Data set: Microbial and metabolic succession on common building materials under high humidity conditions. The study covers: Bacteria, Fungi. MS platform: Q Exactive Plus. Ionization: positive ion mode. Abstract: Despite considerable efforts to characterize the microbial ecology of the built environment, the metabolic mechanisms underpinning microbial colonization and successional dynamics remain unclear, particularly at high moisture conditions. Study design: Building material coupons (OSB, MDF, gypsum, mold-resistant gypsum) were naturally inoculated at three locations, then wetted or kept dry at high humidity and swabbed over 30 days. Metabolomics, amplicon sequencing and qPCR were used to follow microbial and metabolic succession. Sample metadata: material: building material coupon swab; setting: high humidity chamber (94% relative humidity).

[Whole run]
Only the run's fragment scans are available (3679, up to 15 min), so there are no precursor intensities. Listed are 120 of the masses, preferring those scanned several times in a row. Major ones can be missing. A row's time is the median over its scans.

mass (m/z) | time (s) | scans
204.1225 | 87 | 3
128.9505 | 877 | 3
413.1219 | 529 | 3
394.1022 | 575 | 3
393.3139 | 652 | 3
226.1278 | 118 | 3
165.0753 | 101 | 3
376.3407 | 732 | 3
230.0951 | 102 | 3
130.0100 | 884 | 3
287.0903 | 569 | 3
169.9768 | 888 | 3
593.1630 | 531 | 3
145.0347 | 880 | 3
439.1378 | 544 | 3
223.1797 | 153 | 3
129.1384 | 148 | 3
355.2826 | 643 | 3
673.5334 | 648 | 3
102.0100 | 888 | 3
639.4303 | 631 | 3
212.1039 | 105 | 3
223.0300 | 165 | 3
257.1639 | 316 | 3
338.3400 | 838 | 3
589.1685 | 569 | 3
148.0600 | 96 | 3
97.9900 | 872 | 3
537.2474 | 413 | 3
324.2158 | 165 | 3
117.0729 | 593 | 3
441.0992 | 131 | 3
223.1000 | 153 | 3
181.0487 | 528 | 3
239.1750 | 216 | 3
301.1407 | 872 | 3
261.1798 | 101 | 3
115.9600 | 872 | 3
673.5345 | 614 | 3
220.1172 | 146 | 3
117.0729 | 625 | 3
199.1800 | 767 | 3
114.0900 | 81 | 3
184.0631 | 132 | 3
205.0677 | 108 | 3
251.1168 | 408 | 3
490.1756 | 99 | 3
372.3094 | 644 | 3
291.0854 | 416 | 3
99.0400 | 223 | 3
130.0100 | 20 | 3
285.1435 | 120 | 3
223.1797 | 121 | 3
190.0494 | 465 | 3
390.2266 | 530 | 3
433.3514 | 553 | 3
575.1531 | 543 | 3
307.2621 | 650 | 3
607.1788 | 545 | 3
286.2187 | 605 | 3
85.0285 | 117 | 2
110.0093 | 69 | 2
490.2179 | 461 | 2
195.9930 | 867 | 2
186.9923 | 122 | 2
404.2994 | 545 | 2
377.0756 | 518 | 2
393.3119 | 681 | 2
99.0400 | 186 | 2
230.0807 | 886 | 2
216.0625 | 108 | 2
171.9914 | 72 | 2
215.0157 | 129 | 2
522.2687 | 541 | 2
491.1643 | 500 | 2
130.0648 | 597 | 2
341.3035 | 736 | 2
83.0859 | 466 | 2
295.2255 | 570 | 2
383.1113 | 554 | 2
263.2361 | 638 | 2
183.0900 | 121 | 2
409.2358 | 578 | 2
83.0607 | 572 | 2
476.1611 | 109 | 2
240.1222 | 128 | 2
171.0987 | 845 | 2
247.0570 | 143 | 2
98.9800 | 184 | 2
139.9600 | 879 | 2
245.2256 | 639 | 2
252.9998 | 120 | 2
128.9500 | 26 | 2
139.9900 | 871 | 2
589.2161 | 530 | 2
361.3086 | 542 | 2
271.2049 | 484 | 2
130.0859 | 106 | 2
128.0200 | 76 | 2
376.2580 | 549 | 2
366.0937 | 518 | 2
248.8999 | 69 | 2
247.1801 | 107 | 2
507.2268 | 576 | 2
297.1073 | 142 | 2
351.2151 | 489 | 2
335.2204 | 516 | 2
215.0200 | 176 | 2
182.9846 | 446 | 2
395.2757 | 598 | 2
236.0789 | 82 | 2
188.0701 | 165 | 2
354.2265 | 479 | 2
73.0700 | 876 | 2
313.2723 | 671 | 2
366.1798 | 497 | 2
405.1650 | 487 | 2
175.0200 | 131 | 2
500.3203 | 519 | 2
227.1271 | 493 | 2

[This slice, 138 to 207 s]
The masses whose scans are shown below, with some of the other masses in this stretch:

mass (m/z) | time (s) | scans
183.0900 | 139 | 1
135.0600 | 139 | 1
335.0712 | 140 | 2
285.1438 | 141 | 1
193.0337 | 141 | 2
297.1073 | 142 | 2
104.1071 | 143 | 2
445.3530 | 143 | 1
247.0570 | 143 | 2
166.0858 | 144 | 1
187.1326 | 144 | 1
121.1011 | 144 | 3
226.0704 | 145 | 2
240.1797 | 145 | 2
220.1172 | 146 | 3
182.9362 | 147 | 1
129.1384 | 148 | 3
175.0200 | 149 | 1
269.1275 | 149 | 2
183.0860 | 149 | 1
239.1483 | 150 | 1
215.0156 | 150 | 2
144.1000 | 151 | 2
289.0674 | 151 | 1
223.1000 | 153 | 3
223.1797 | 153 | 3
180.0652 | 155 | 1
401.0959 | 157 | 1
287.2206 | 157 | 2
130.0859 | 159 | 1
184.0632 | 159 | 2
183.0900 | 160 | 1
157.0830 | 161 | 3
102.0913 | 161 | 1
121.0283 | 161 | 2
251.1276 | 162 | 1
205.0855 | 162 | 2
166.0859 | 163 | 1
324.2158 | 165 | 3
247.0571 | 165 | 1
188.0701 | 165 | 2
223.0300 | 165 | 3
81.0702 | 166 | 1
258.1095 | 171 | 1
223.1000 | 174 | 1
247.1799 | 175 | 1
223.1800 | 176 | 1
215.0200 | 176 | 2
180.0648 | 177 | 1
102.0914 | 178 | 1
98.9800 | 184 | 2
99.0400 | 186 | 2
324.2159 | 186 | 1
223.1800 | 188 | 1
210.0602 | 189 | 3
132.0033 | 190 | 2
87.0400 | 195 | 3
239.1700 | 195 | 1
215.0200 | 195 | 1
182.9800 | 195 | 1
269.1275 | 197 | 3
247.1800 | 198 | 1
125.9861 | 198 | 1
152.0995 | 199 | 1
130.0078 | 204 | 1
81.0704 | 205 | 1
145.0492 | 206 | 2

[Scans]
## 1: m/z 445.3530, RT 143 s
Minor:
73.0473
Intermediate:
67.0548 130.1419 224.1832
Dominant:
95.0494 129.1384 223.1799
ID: Composition C26H45N4O2+; not identified further. (p = 0.98)

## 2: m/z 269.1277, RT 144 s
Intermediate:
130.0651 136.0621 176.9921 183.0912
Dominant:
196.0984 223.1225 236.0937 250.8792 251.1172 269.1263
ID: Neutral losses: H2O to 251.1172, CH2O2 to 223.1225. Small ions: 130.0651 C9H8N+. Formula: undetermined. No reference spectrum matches.

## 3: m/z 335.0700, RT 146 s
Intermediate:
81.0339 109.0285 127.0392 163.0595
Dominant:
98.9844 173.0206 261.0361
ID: Small ions: 127.0392 C6H7O3+, 109.0285 C6H5O2+, 81.0339 C5H5O+. Formula: undetermined. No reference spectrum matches.

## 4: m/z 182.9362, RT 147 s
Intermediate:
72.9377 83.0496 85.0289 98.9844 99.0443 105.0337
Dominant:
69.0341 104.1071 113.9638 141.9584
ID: Formula: undetermined. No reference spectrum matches.

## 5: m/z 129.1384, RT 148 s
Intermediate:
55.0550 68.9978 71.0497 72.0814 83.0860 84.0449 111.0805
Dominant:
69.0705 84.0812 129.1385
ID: Neutral losses: C2H7N to 84.0812. Likely formula C7H16N2 ([M+H]+, ion C7H17N2+).

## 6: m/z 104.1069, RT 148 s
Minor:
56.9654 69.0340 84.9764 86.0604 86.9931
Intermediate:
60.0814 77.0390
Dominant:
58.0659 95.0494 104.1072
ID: Neutral losses: C2H6O to 58.0659. Ion formula probably C5H14NO+.

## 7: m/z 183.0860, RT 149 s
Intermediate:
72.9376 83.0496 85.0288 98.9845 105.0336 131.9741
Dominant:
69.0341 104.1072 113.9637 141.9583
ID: Composition C6H15O6+; not identified further. Some main peaks are unassigned, so the spectrum may be mixed.

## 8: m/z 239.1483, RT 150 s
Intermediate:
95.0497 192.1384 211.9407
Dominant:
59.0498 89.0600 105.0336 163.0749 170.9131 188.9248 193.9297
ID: Composition C10H23O6+; not identified further. Another ion of the same compound would help confirm this. Some main peaks are unassigned, so the spectrum may be mixed.

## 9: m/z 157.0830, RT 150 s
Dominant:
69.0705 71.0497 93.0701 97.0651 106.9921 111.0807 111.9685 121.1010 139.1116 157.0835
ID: Ion formula probably C6H14NaO3+. This scan alone may not settle the call.

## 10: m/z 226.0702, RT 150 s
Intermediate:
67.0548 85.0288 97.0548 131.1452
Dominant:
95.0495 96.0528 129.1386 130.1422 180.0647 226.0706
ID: Neutral losses: CH2O2 to 180.0647. Ion formula probably C10H12NO5+.

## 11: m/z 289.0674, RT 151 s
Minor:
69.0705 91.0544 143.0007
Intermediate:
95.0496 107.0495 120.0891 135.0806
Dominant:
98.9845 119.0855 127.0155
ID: Neutral losses: C6H10O5 to 127.0155. Likely formula C8H17O9P ([M+H]+, ion C8H18O9P+). (p = 0.81). Class: Organooxygen compounds.
Possible structures for C8H17O9P [M+H]+ (probability):
0.46 ethyl (2,3,4,5,6-pentahydroxycyclohexyl) hydrogen phosphate, CCOP(=O)(O)OC1C(O)C(O)C(O)C(O)C1O
0.54 other

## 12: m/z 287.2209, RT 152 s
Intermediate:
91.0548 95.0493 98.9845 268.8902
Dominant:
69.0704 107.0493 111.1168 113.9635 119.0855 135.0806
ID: Likely 2,2,4-Trimethyl-1,3-pentadienol diisobutyrate, CC(C)C(=O)OCC(C)(C)C(OC(=O)C(C)C)C(C)C (C16H30O4, [M+H]+). (p = 0.79).
Possible structures for C16H30O4 [M+H]+ (probability):
0.79 2,2,4-Trimethyl-1,3-pentadienol diisobutyrate, CC(C)C(=O)OCC(C)(C)C(OC(=O)C(C)C)C(C)C
0.21 other

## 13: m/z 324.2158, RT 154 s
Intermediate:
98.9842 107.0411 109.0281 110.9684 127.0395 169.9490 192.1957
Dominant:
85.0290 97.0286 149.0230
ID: Tentatively Dipentyl phthalate, CCCCCOC(=O)c1ccccc1C(=O)OCCCCC or a related isomer (C18H26O4, [M+NH4]+). (p = 0.64). Class: Benzene and substituted derivatives.
Possible structures for C18H26O4 [M+NH4]+ (probability):
0.37 Dipentyl phthalate, CCCCCOC(=O)c1ccccc1C(=O)OCCCCC
0.04 Monoisodecyl phthalate, CC(C)CCCCCCCOC(=O)c1ccccc1C(=O)O
0.04 2-O-heptyl 1-O-propyl benzene-1,2-dicarboxylate, CCCCCCCOC(=O)c1ccccc1C(=O)OCCC
0.55 other

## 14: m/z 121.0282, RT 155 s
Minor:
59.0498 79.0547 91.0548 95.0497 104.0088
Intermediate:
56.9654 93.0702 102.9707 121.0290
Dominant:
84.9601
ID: Ion formula probably C7H5O2+. This scan alone may not settle the call. Some main peaks are unassigned, so the spectrum may be mixed.

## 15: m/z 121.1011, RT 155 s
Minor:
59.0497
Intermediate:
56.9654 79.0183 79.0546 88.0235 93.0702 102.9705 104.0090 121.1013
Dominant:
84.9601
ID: Neutral losses: C2H4 to 93.0702, C3H6 to 79.0546. Composition C9H13+; not identified further. This scan alone may not settle the call. Some main peaks are unassigned, so the spectrum may be mixed.

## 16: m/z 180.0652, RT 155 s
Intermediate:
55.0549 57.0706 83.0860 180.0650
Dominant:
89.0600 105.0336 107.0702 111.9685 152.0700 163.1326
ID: Neutral losses: CO to 152.0700, C2H5NO2 to 105.0336. Likely formula C9H9NO3 ([M+H]+, ion C9H10NO3+).

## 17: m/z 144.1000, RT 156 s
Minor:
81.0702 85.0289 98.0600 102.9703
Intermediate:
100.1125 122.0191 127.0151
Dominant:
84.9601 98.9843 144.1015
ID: Ion formula probably C7H14NO2+. Some main peaks are unassigned, so the spectrum may be mixed.

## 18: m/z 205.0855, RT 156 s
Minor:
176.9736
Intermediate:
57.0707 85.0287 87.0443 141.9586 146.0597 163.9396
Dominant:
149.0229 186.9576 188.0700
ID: Neutral losses: C4H8 to 149.0229. Composition C12H13O3+; not identified further. This scan alone may not settle the call. (p = 0.96).
Possible structures for C12H14O4 [M+H-H2O]+ (probability):
0.23 Diethyl phthalate, CCOC(=O)c1ccccc1C(=O)OCC
0.12 Monobutyl phthalate, CCCCOC(=O)c1ccccc1C(=O)O
0.65 other

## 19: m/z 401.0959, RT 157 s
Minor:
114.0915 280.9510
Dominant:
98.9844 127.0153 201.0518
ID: Ion formula probably C10H27O12P2+. (p = 0.81)

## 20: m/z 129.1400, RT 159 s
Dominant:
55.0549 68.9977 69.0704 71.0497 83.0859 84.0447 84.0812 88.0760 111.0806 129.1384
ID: Likely formula C7H16N2 ([M+H]+, ion C7H17N2+).

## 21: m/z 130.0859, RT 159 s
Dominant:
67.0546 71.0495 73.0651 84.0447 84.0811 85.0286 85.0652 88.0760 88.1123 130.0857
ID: Neutral losses: C2H2O to 88.0760, CH3NO to 85.0652, CH2O2 to 84.0811, C2H6O to 84.0447. Likely formula C6H11NO2 ([M+H]+, ion C6H12NO2+). (p = 0.80).
Possible structures for C6H11NO2 [M+H]+ (probability):
0.06 2-iminohexanoic acid, CCCCC(=N)C(=O)O
0.06 vigabatrin, C=CC(N)CCC(=O)O
0.05 2-imino-3-methylpentanoic acid, CCC(C)C(=N)C(=O)O
0.83 other

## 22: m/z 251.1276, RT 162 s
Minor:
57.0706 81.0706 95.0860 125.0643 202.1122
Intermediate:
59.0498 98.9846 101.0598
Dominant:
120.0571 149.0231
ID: Likely formula C14H18O4 ([M+H]+, ion C14H19O4+). (p = 0.99). Class: Benzene and substituted derivatives.
Possible structures for C14H18O4 [M+H]+ (probability):
0.14 Dipropyl phthalate, CCCOC(=O)c1ccccc1C(=O)OCCC
0.07 2-O-butyl 1-O-ethyl benzene-1,2-dicarboxylate, CCCCOC(=O)c1ccccc1C(=O)OCC
0.04 Diisopropyl phthalate, CC(C)OC(=O)c1ccccc1C(=O)OC(C)C
0.75 other

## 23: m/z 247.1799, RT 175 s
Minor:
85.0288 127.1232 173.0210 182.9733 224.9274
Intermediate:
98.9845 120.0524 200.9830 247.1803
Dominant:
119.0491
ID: Likely formula C15H22N2O ([M+H]+, ion C15H23N2O+). (p = 0.71) Class: Benzene and substituted derivatives.

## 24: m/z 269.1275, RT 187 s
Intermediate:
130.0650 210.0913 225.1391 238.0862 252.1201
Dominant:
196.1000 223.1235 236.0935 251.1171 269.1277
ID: Likely formula C16H16N2O2 ([M+H]+, ion C16H17N2O2+). (p = 0.86).
Possible structures for C16H16N2O2 [M+H]+ (probability):
0.48 Rugulovasine B, CNC1Cc2c[nH]c3cccc(c23)C12C=C(C)C(=O)O2
0.17 CC1=CC2(O)c3cccc4[nH]cc(c34)CC2N(C)C1=O
0.35 other

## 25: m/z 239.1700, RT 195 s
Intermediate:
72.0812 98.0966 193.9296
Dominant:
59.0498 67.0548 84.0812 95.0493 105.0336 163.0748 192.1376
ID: Small ions: 72.0812 C4H10N+. Formula: undetermined. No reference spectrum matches.

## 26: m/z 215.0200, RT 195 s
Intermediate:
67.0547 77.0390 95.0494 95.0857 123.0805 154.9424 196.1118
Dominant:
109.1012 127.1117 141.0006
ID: Small ions: 95.0494 C6H7O+, 77.0390 C6H5+. Formula: undetermined. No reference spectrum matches.

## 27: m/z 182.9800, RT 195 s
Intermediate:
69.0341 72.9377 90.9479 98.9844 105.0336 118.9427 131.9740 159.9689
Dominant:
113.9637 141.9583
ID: Likely inorganic or metal-containing ion. (p = 0.80)

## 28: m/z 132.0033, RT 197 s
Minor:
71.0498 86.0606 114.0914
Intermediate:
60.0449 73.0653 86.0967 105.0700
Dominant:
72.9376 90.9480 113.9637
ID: Formula: undetermined. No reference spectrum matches.

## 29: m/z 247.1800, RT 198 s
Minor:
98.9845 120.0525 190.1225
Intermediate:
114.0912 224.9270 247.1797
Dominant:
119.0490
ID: Ion formula probably C15H23N2O+. (p = 0.78) Class: Benzene and substituted derivatives.

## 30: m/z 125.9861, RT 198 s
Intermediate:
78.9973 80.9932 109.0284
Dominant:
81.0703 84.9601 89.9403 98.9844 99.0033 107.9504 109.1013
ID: Formula: undetermined. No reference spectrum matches.

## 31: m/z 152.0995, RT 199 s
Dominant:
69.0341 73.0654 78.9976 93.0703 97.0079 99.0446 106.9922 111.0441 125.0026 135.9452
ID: Ion formula probably C6H15O4+. The selected precursor is its M+1 isotope peak.

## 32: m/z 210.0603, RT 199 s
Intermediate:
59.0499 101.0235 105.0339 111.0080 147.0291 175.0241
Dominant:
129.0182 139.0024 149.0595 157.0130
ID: Neutral losses: H2O + NH3 to 175.0241. Likely Citric acid, O=C(O)CC(O)(CC(=O)O)C(=O)O (C6H8O7, [M+NH4]+). (p = 0.83). Class: Carboxylic acids and derivatives.
Possible structures for C6H8O7 [M+NH4]+ (probability):
0.83 Citric acid, O=C(O)CC(O)(CC(=O)O)C(=O)O
0.17 other

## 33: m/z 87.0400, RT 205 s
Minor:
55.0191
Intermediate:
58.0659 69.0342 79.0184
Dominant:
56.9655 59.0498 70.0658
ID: Formula: undetermined. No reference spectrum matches.

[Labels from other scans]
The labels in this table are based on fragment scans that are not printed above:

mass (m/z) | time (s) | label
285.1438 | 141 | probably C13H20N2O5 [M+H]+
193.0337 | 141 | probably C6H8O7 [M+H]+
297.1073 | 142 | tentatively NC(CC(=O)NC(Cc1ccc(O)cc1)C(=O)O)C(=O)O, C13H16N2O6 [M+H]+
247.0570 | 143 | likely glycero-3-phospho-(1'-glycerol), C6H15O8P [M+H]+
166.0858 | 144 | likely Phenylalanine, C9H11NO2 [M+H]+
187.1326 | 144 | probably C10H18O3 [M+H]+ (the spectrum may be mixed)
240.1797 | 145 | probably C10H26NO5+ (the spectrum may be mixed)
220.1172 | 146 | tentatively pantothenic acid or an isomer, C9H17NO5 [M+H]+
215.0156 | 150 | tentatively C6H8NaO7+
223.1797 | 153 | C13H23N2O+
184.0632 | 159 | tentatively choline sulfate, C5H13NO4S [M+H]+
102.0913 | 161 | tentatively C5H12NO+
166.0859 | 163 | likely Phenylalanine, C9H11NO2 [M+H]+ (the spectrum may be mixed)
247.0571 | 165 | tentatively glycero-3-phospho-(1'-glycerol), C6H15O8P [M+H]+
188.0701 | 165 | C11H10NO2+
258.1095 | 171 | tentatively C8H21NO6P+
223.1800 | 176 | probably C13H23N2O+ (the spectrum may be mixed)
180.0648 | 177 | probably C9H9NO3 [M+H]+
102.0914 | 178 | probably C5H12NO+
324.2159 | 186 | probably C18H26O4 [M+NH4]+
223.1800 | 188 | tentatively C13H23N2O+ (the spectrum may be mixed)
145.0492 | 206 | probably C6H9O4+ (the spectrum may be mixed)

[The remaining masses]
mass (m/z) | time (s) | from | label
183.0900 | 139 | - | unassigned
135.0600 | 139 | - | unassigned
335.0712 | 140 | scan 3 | unassigned
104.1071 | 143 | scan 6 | tentatively C5H14NO+
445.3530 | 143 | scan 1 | C26H45N4O2+
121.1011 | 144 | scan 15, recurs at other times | probably C9H13+ (the spectrum may be mixed) (perhaps background, or a peak's tail)
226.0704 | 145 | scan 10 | tentatively C10H12NO5+
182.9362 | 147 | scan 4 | unassigned
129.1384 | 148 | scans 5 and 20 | probably C7H16N2 [M+H]+
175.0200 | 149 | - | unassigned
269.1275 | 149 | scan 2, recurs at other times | unassigned (perhaps background, or a peak's tail)
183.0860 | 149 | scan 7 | probably C6H15O6+ (the spectrum may be mixed)
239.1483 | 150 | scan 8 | probably C10H23O6+ (the spectrum may be mixed)
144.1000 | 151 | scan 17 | tentatively C7H14NO2+ (the spectrum may be mixed)
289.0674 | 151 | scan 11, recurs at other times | probably C8H17O9P [M+H]+ (perhaps background, or a peak's tail)
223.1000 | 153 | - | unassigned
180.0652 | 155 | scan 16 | probably C9H9NO3 [M+H]+
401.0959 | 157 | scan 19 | tentatively C10H27O12P2+
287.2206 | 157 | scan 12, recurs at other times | likely 2,2,4-Trimethyl-1,3-pentadienol diisobutyrate, C16H30O4 [M+H]+, usually a lab contaminant (perhaps background, or a peak's tail)
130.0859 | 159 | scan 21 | probably C6H11NO2 [M+H]+
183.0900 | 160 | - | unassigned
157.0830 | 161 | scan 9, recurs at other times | tentatively C6H14NaO3+ (perhaps background, or a peak's tail)
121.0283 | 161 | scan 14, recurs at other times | tentatively C7H5O2+ (the spectrum may be mixed) (perhaps background, or a peak's tail)
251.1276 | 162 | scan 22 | probably C14H18O4 [M+H]+
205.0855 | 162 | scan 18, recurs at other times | probably C12H13O3+ (perhaps background, or a peak's tail)
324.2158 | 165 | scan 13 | tentatively Dipentyl phthalate or an isomer, C18H26O4 [M+NH4]+, usually a lab contaminant
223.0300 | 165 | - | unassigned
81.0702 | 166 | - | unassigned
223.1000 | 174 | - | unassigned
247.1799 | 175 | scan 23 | probably C15H22N2O [M+H]+
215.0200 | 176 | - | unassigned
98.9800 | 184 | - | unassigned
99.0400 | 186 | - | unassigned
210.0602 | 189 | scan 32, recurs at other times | likely Citric acid, C6H8O7 [M+NH4]+ (perhaps background, or a peak's tail)
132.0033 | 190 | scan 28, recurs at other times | unassigned (perhaps background, or a peak's tail)
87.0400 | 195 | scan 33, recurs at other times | unassigned (perhaps background, or a peak's tail)
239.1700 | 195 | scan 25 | unassigned
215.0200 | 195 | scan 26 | unassigned
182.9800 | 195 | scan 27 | probably an inorganic or metal-containing ion
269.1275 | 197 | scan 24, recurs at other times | probably C16H16N2O2 [M+H]+ (perhaps background, or a peak's tail)
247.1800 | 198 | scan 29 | tentatively C15H23N2O+
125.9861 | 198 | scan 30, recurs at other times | unassigned (perhaps background, or a peak's tail)
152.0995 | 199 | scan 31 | perhaps an isotope peak of C6H15O4+
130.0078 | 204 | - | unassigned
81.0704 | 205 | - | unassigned